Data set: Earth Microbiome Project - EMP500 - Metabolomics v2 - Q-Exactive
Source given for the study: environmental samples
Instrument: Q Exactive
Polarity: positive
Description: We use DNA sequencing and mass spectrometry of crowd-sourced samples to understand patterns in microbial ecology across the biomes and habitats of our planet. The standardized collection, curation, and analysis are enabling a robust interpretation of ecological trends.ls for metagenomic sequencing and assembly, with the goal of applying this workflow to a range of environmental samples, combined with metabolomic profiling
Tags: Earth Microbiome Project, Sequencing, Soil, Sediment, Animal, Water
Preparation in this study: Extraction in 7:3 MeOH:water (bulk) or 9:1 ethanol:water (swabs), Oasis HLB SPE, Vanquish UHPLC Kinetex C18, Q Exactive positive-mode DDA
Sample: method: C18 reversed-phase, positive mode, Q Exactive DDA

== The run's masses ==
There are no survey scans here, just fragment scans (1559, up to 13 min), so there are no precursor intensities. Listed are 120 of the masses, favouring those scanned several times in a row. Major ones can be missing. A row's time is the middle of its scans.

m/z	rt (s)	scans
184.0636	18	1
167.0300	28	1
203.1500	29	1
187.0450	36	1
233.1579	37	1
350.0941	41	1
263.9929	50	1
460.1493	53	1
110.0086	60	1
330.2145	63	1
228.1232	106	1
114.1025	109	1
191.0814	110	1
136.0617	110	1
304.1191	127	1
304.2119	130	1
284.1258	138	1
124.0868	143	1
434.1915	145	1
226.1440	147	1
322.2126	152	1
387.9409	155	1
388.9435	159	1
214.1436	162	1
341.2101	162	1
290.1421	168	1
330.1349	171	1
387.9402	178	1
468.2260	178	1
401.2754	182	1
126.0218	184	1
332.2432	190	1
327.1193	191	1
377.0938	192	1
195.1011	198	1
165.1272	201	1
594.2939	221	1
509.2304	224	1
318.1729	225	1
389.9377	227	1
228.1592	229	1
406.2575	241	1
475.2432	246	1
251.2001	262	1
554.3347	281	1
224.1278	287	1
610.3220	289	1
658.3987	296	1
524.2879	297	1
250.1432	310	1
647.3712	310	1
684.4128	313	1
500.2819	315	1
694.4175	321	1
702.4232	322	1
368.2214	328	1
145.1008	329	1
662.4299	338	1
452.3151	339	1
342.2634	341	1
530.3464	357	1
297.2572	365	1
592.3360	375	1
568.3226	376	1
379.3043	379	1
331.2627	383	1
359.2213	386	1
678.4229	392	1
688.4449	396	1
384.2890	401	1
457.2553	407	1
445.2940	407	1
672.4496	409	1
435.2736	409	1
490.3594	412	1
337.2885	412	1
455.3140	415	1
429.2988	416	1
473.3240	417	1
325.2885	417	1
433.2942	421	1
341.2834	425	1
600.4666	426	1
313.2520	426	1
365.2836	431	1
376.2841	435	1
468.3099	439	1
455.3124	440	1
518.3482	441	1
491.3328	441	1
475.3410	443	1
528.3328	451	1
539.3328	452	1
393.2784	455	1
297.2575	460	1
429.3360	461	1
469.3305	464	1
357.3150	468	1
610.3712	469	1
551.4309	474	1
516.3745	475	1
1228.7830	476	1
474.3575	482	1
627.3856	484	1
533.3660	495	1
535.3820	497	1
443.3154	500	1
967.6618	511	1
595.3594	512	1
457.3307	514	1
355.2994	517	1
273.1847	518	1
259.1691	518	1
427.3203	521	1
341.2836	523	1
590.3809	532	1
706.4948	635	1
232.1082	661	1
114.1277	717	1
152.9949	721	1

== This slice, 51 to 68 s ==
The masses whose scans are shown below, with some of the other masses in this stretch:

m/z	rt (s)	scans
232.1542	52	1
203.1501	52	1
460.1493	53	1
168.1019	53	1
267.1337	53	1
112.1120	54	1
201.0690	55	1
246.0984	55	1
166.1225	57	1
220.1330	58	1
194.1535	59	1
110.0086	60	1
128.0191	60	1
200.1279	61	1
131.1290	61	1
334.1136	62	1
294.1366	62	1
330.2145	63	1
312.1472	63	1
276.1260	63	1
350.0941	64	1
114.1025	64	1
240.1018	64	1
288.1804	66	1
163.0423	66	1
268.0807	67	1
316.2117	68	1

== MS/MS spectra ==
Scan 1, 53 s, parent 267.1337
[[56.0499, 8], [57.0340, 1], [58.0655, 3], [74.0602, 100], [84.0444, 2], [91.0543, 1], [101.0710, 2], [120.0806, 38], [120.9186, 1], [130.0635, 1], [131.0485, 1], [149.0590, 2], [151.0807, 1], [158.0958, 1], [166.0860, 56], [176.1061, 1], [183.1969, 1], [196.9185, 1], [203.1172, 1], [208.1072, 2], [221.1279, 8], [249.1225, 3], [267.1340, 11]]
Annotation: C13H18N2O4, seen as [M+H]+. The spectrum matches H-Thr-Phe-OH, CC(O)C(N)C(=O)NC(Cc1ccccc1)C(=O)O (MSI level 2). Class: Carboxylic acids and derivatives.
Peak formulas, by exact mass: 267.1340: C13H19N2O4+ precursor; 249.1225: C13H17N2O3+ loss of H2O; 221.1279: C12H17N2O2+ loss of CH2O2; 203.1172: C12H15N2O+ loss of CH2O2 + H2O; 176.1061: C11H14NO+ loss of C2H5NO3; 166.0860: C9H12NO2+ from *NC(Cc1ccccc1)C(=O)O; 158.0958: C11H12N+; 149.0590: C9H9O2+ from *C(Cc1ccccc1)C(=O)O; 131.0485: C9H7O+; 120.0806: C8H10N+ phenylalanine immonium; 101.0710: C4H9N2O+; 91.0543: C7H7+ benzyl/tropylium; 84.0444: C4H6NO+; 74.0602: C3H8NO+; 58.0655: C3H8N+; 57.0340: C3H5O+; 56.0499: C3H6N+

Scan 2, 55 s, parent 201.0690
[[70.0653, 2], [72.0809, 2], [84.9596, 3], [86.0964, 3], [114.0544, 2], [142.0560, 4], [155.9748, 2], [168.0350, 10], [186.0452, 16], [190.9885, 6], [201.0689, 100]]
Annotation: Likely formula C8H12N2O2S ([M+H]+, ion C8H13N2O2S+). Estimated probability 0.89.
Peak formulas, by exact mass: 201.0689: C8H13N2O2S+ precursor; 186.0452: C7H10N2O2S+•; 168.0350: C7H8N2OS+•; 114.0544: C5H8NO2+ loss of C3H5NS; 86.0964: C5H12N+; 72.0809: C4H10N+; 70.0653: C4H8N+

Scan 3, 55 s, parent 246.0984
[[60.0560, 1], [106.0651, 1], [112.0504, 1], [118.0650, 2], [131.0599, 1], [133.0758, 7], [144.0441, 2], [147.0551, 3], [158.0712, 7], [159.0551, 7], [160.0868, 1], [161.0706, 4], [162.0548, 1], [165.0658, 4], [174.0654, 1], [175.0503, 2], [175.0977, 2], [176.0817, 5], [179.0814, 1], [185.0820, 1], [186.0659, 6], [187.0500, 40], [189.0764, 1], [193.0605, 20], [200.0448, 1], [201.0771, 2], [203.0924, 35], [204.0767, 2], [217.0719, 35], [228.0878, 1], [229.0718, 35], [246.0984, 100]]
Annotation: Likely formula C11H11N5O2 ([M+H]+, ion C11H12N5O2+). Estimated probability 1.00.
Peak formulas, by exact mass: 246.0984: C11H12N5O2+ precursor; 229.0718: C11H9N4O2+ loss of NH3; 217.0719: C10H9N4O2+ loss of CH3N; 204.0767: C10H10N3O2+ loss of CH2N2; 203.0924: C10H11N4O+ loss of HNCO; 201.0771: C10H9N4O+ loss of CH3NO; 187.0500: C10H7N2O2+ loss of CH5N3; 186.0659: C10H8N3O+ loss of CH4N2O; 176.0817: C9H10N3O+ loss of C2H2N2O; 175.0977: C9H11N4+ loss of C2HNO2; 175.0503: C9H7N2O2+ loss of C2H5N3; 165.0658: C8H9N2O2+ loss of C3H3N3; 161.0706: C9H9N2O+ loss of C2H3N3O; 159.0551: C9H7N2O+ loss of C2H5N3O; 158.0712: C9H8N3+ loss of C2H4N2O2; 147.0551: C8H7N2O+ loss of C3H5N3O; 144.0441: C9H6NO+; 133.0758: C8H9N2+; 118.0650: C8H8N+
Structure candidates for C11H11N5O2 [M+H]+, most likely first: 0.50 N=C1NC(=O)C(=C2CCNC(=O)c3[nH]ccc32)N1; 0.06 NC1=NC(=C2CNC(=O)c3[nH]ccc3C2)C(=O)N1; 0.44 something else

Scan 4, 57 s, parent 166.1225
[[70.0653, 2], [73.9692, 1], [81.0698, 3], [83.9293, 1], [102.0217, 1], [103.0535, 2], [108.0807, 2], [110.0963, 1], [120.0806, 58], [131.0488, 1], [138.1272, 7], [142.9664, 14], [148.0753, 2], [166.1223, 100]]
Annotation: Composition C10H16NO+; not identified further. Estimated probability 1.00.
Peak formulas, by exact mass: 166.1223: C10H16NO+ precursor; 138.1272: C9H16N+ loss of CO; 120.0806: C8H10N+ loss of C2H6O; 81.0698: C6H9+ loss of C4H7NO

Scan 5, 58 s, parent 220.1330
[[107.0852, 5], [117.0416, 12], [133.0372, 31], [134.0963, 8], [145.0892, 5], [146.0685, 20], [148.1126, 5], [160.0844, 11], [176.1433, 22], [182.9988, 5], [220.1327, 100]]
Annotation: Tentative composition C13H18NO2+.

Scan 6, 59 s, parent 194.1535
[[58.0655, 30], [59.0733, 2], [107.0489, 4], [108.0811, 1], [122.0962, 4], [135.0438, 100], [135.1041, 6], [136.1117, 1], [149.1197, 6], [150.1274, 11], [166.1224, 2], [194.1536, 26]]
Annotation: Tentative composition C12H20NO+.

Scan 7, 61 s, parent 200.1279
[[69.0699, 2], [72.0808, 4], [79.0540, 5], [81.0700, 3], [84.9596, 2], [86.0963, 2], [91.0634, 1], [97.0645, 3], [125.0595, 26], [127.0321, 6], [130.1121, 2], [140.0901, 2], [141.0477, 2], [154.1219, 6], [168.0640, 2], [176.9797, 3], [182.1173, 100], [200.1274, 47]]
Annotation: Composition C10H18NO3+; not identified further. Estimated probability 0.99.
Peak formulas, by exact mass: 200.1274: C10H18NO3+ precursor; 182.1173: C10H16NO2+ loss of H2O; 154.1219: C9H16NO+ loss of CH2O2; 125.0595: C7H9O2+ loss of C3H9NO; 79.0540: C6H7+; 72.0808: C4H10N+

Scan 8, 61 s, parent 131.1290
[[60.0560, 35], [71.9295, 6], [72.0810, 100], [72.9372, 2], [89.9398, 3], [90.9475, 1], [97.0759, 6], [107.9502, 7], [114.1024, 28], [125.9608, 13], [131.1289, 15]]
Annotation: [M+H]+ of C5H14N4: Agmatine, N=C(N)NCCCCN. Estimated probability 0.94.
Peak formulas, by exact mass: 131.1289: C5H15N4+ precursor; 114.1024: C5H12N3+ loss of NH3; 72.0810: C4H10N+ from *CCCCN
Structure candidates for C5H14N4 [M+H]+, most likely first: 0.94 Agmatine, N=C(N)NCCCCN; 0.06 something else

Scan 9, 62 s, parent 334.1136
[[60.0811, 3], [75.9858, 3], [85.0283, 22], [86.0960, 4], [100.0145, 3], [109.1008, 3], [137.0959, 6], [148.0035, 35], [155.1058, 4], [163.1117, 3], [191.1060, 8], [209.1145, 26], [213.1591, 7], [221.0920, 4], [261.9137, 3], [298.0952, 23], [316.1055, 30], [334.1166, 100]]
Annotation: Fragments with one fitting formula: 109.1008 C8H13+, 86.0960 C5H12N+, 85.0283 C4H5O2+, 60.0811 C3H10N+. Often a marker: 85.0283 (the acylcarnitine marker); isomers are possible.

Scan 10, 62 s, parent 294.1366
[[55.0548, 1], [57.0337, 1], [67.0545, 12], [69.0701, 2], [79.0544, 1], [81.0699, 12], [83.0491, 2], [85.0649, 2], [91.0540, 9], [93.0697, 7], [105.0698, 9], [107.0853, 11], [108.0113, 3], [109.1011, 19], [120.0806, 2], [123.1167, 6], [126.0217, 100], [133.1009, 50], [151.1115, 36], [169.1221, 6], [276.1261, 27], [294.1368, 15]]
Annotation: A weak lead: FA 10:1;O amide of taurine, C12H23NO5S, [M+H]+. Estimated probability 0.54.
Peak formulas, by exact mass: 294.1368: C12H24NO5S+ precursor; 276.1261: C12H22NO4S+ loss of H2O; 169.1221: C10H17O2+; 151.1115: C10H15O+; 126.0217: C2H8NO3S+; 109.1011: C8H13+; 107.0853: C8H11+; 105.0698: C8H9+; 93.0697: C7H9+; 91.0540: C7H7+; 81.0699: C6H9+; 67.0545: C5H7+

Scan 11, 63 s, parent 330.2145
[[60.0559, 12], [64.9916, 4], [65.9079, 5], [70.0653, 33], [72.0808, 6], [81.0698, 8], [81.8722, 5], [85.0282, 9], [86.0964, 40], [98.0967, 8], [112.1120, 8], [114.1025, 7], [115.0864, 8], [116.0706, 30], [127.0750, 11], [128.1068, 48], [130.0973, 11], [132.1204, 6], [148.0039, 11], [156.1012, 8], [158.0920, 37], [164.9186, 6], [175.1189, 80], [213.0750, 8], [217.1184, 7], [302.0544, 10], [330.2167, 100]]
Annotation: Fragments with one fitting formula: 158.0920 C6H12N3O2+, 130.0973 C5H12N3O+, 128.1068 C7H14NO+, 127.0750 C7H11O2+, 116.0706 C5H10NO2+, 115.0864 C5H11N2O+, 114.1025 C5H12N3+, 112.1120 C7H14N+, 98.0967 C6H12N+, 86.0964 C5H12N+, 85.0282 C4H5O2+, 81.0698 C6H9+, 72.0808 C4H10N+, 70.0653 C4H8N+. Often a marker: 86.0964 (leucine or isoleucine immonium), 70.0653 (proline immonium); isomers are possible.

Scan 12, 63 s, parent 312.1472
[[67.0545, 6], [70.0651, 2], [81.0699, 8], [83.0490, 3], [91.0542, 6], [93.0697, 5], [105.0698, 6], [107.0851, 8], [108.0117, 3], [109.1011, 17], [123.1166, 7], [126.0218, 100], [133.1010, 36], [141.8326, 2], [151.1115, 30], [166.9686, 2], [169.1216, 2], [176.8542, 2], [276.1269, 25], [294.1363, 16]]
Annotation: Likely formula C12H25NO6S ([M+H]+, ion C12H26NO6S+). Estimated probability 0.99. Class: Fatty Acyls.
Peak formulas, by exact mass: 294.1363: C12H24NO5S+ loss of H2O; 276.1269: C12H22NO4S+ loss of 2 H2O; 151.1115: C10H15O+; 126.0218: C2H8NO3S+; 109.1011: C8H13+; 107.0851: C8H11+; 105.0698: C8H9+; 93.0697: C7H9+; 91.0542: C7H7+; 81.0699: C6H9+; 67.0545: C5H7+

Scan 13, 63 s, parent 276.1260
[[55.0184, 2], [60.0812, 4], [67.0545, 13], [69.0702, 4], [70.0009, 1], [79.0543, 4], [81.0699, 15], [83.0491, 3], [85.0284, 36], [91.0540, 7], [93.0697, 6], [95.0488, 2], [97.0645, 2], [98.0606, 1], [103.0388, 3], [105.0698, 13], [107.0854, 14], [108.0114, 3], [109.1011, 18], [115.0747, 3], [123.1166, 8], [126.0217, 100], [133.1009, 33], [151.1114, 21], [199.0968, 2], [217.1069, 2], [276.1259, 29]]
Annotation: Elutes with scan 10, and together they fit one molecule, C12H23NO5S, as [M+H]+ there and [M+H-H2O]+ here. That would make the ion C12H22NO4S+.
Peak formulas, by exact mass: 276.1259: C12H22NO4S+ precursor; 151.1114: C10H15O+; 126.0217: C2H8NO3S+; 109.1011: C8H13+; 107.0854: C8H11+; 105.0698: C8H9+; 93.0697: C7H9+; 91.0540: C7H7+; 85.0284: C4H5O2+; 81.0699: C6H9+; 79.0543: C6H7+; 67.0545: C5H7+; 60.0812: C3H10N+

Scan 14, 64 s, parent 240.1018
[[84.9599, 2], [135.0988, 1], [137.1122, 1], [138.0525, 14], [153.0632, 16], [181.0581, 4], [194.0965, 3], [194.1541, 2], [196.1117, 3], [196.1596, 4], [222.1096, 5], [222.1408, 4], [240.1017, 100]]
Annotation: Tentative composition C15H14NO2+. Another ion of the same compound would help confirm this.

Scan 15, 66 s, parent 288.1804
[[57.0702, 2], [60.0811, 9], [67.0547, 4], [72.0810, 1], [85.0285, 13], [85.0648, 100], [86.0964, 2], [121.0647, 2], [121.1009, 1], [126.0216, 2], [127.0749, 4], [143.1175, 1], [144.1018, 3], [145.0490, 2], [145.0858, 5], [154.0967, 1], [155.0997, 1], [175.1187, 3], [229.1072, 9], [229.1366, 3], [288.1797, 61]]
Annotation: Composition C14H26NO5+; not identified further. Estimated probability 1.00.
Peak formulas, by exact mass: 288.1797: C14H26NO5+ precursor; 229.1072: C11H17O5+ loss of C3H9N; 145.0858: C7H13O3+; 85.0648: C5H9O+; 85.0285: C4H5O2+; 67.0547: C5H7+; 60.0811: C3H10N+

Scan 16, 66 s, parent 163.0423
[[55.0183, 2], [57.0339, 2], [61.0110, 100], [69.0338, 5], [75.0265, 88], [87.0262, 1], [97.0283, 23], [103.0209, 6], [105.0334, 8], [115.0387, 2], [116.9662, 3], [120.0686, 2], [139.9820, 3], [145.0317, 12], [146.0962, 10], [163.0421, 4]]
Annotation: Composition C6H11O3S+; not identified further. Estimated probability 1.00.
Peak formulas, by exact mass: 163.0421: C6H11O3S+ precursor; 145.0317: C6H9O2S+ loss of H2O; 103.0209: C4H7OS+ loss of C2H4O2; 97.0283: C5H5O2+; 75.0265: C3H7S+ loss of C3H4O3; 69.0338: C4H5O+ loss of C2H6O2S; 61.0110: C2H5S+

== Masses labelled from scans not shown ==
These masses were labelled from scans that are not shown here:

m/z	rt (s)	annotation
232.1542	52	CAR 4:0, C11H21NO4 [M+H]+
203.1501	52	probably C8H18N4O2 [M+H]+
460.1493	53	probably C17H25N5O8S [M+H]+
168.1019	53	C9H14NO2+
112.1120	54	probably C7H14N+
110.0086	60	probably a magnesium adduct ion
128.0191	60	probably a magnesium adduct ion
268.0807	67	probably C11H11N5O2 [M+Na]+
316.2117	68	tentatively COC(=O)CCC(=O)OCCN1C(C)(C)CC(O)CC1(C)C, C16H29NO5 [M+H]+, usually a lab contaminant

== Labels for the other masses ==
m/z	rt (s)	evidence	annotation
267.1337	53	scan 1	putatively H-Thr-Phe-OH, C13H18N2O4 [M+H]+
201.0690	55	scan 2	probably C8H12N2O2S [M+H]+
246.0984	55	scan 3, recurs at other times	probably C11H11N5O2 [M+H]+ (perhaps background, or a peak's tail)
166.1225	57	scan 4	C10H16NO+
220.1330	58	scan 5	tentatively C13H18NO2+
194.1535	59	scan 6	tentatively C12H20NO+
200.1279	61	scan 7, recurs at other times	C10H18NO3+ (perhaps background, or a peak's tail)
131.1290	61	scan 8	Agmatine, C5H14N4 [M+H]+
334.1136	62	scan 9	no label
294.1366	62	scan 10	tentatively FA 10:1;O amide of taurine, C12H23NO5S [M+H]+
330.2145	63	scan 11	no label
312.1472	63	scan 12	probably C12H25NO6S [M+H]+
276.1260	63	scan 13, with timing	probably [M+H-H2O]+ of the molecule that gives 294.1366 (tentatively FA 10:1;O amide of taurine)
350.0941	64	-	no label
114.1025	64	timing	probably [M+H-NH3]+ of the molecule that gives 131.1290 (Agmatine)
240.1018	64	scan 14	tentatively C15H14NO2+
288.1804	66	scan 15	C14H26NO5+
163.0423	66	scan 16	C6H11O3S+

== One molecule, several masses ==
- At 61 s, 2 masses probably come from one molecule, Agmatine (C5H14N4): 131.1290 [M+H]+ and 114.1025 [M+H-NH3]+.
- At 62 s, 2 masses probably come from one molecule, tentatively FA 10:1;O amide of taurine (C12H23NO5S): 294.1366 [M+H]+ and 276.1260 [M+H-H2O]+.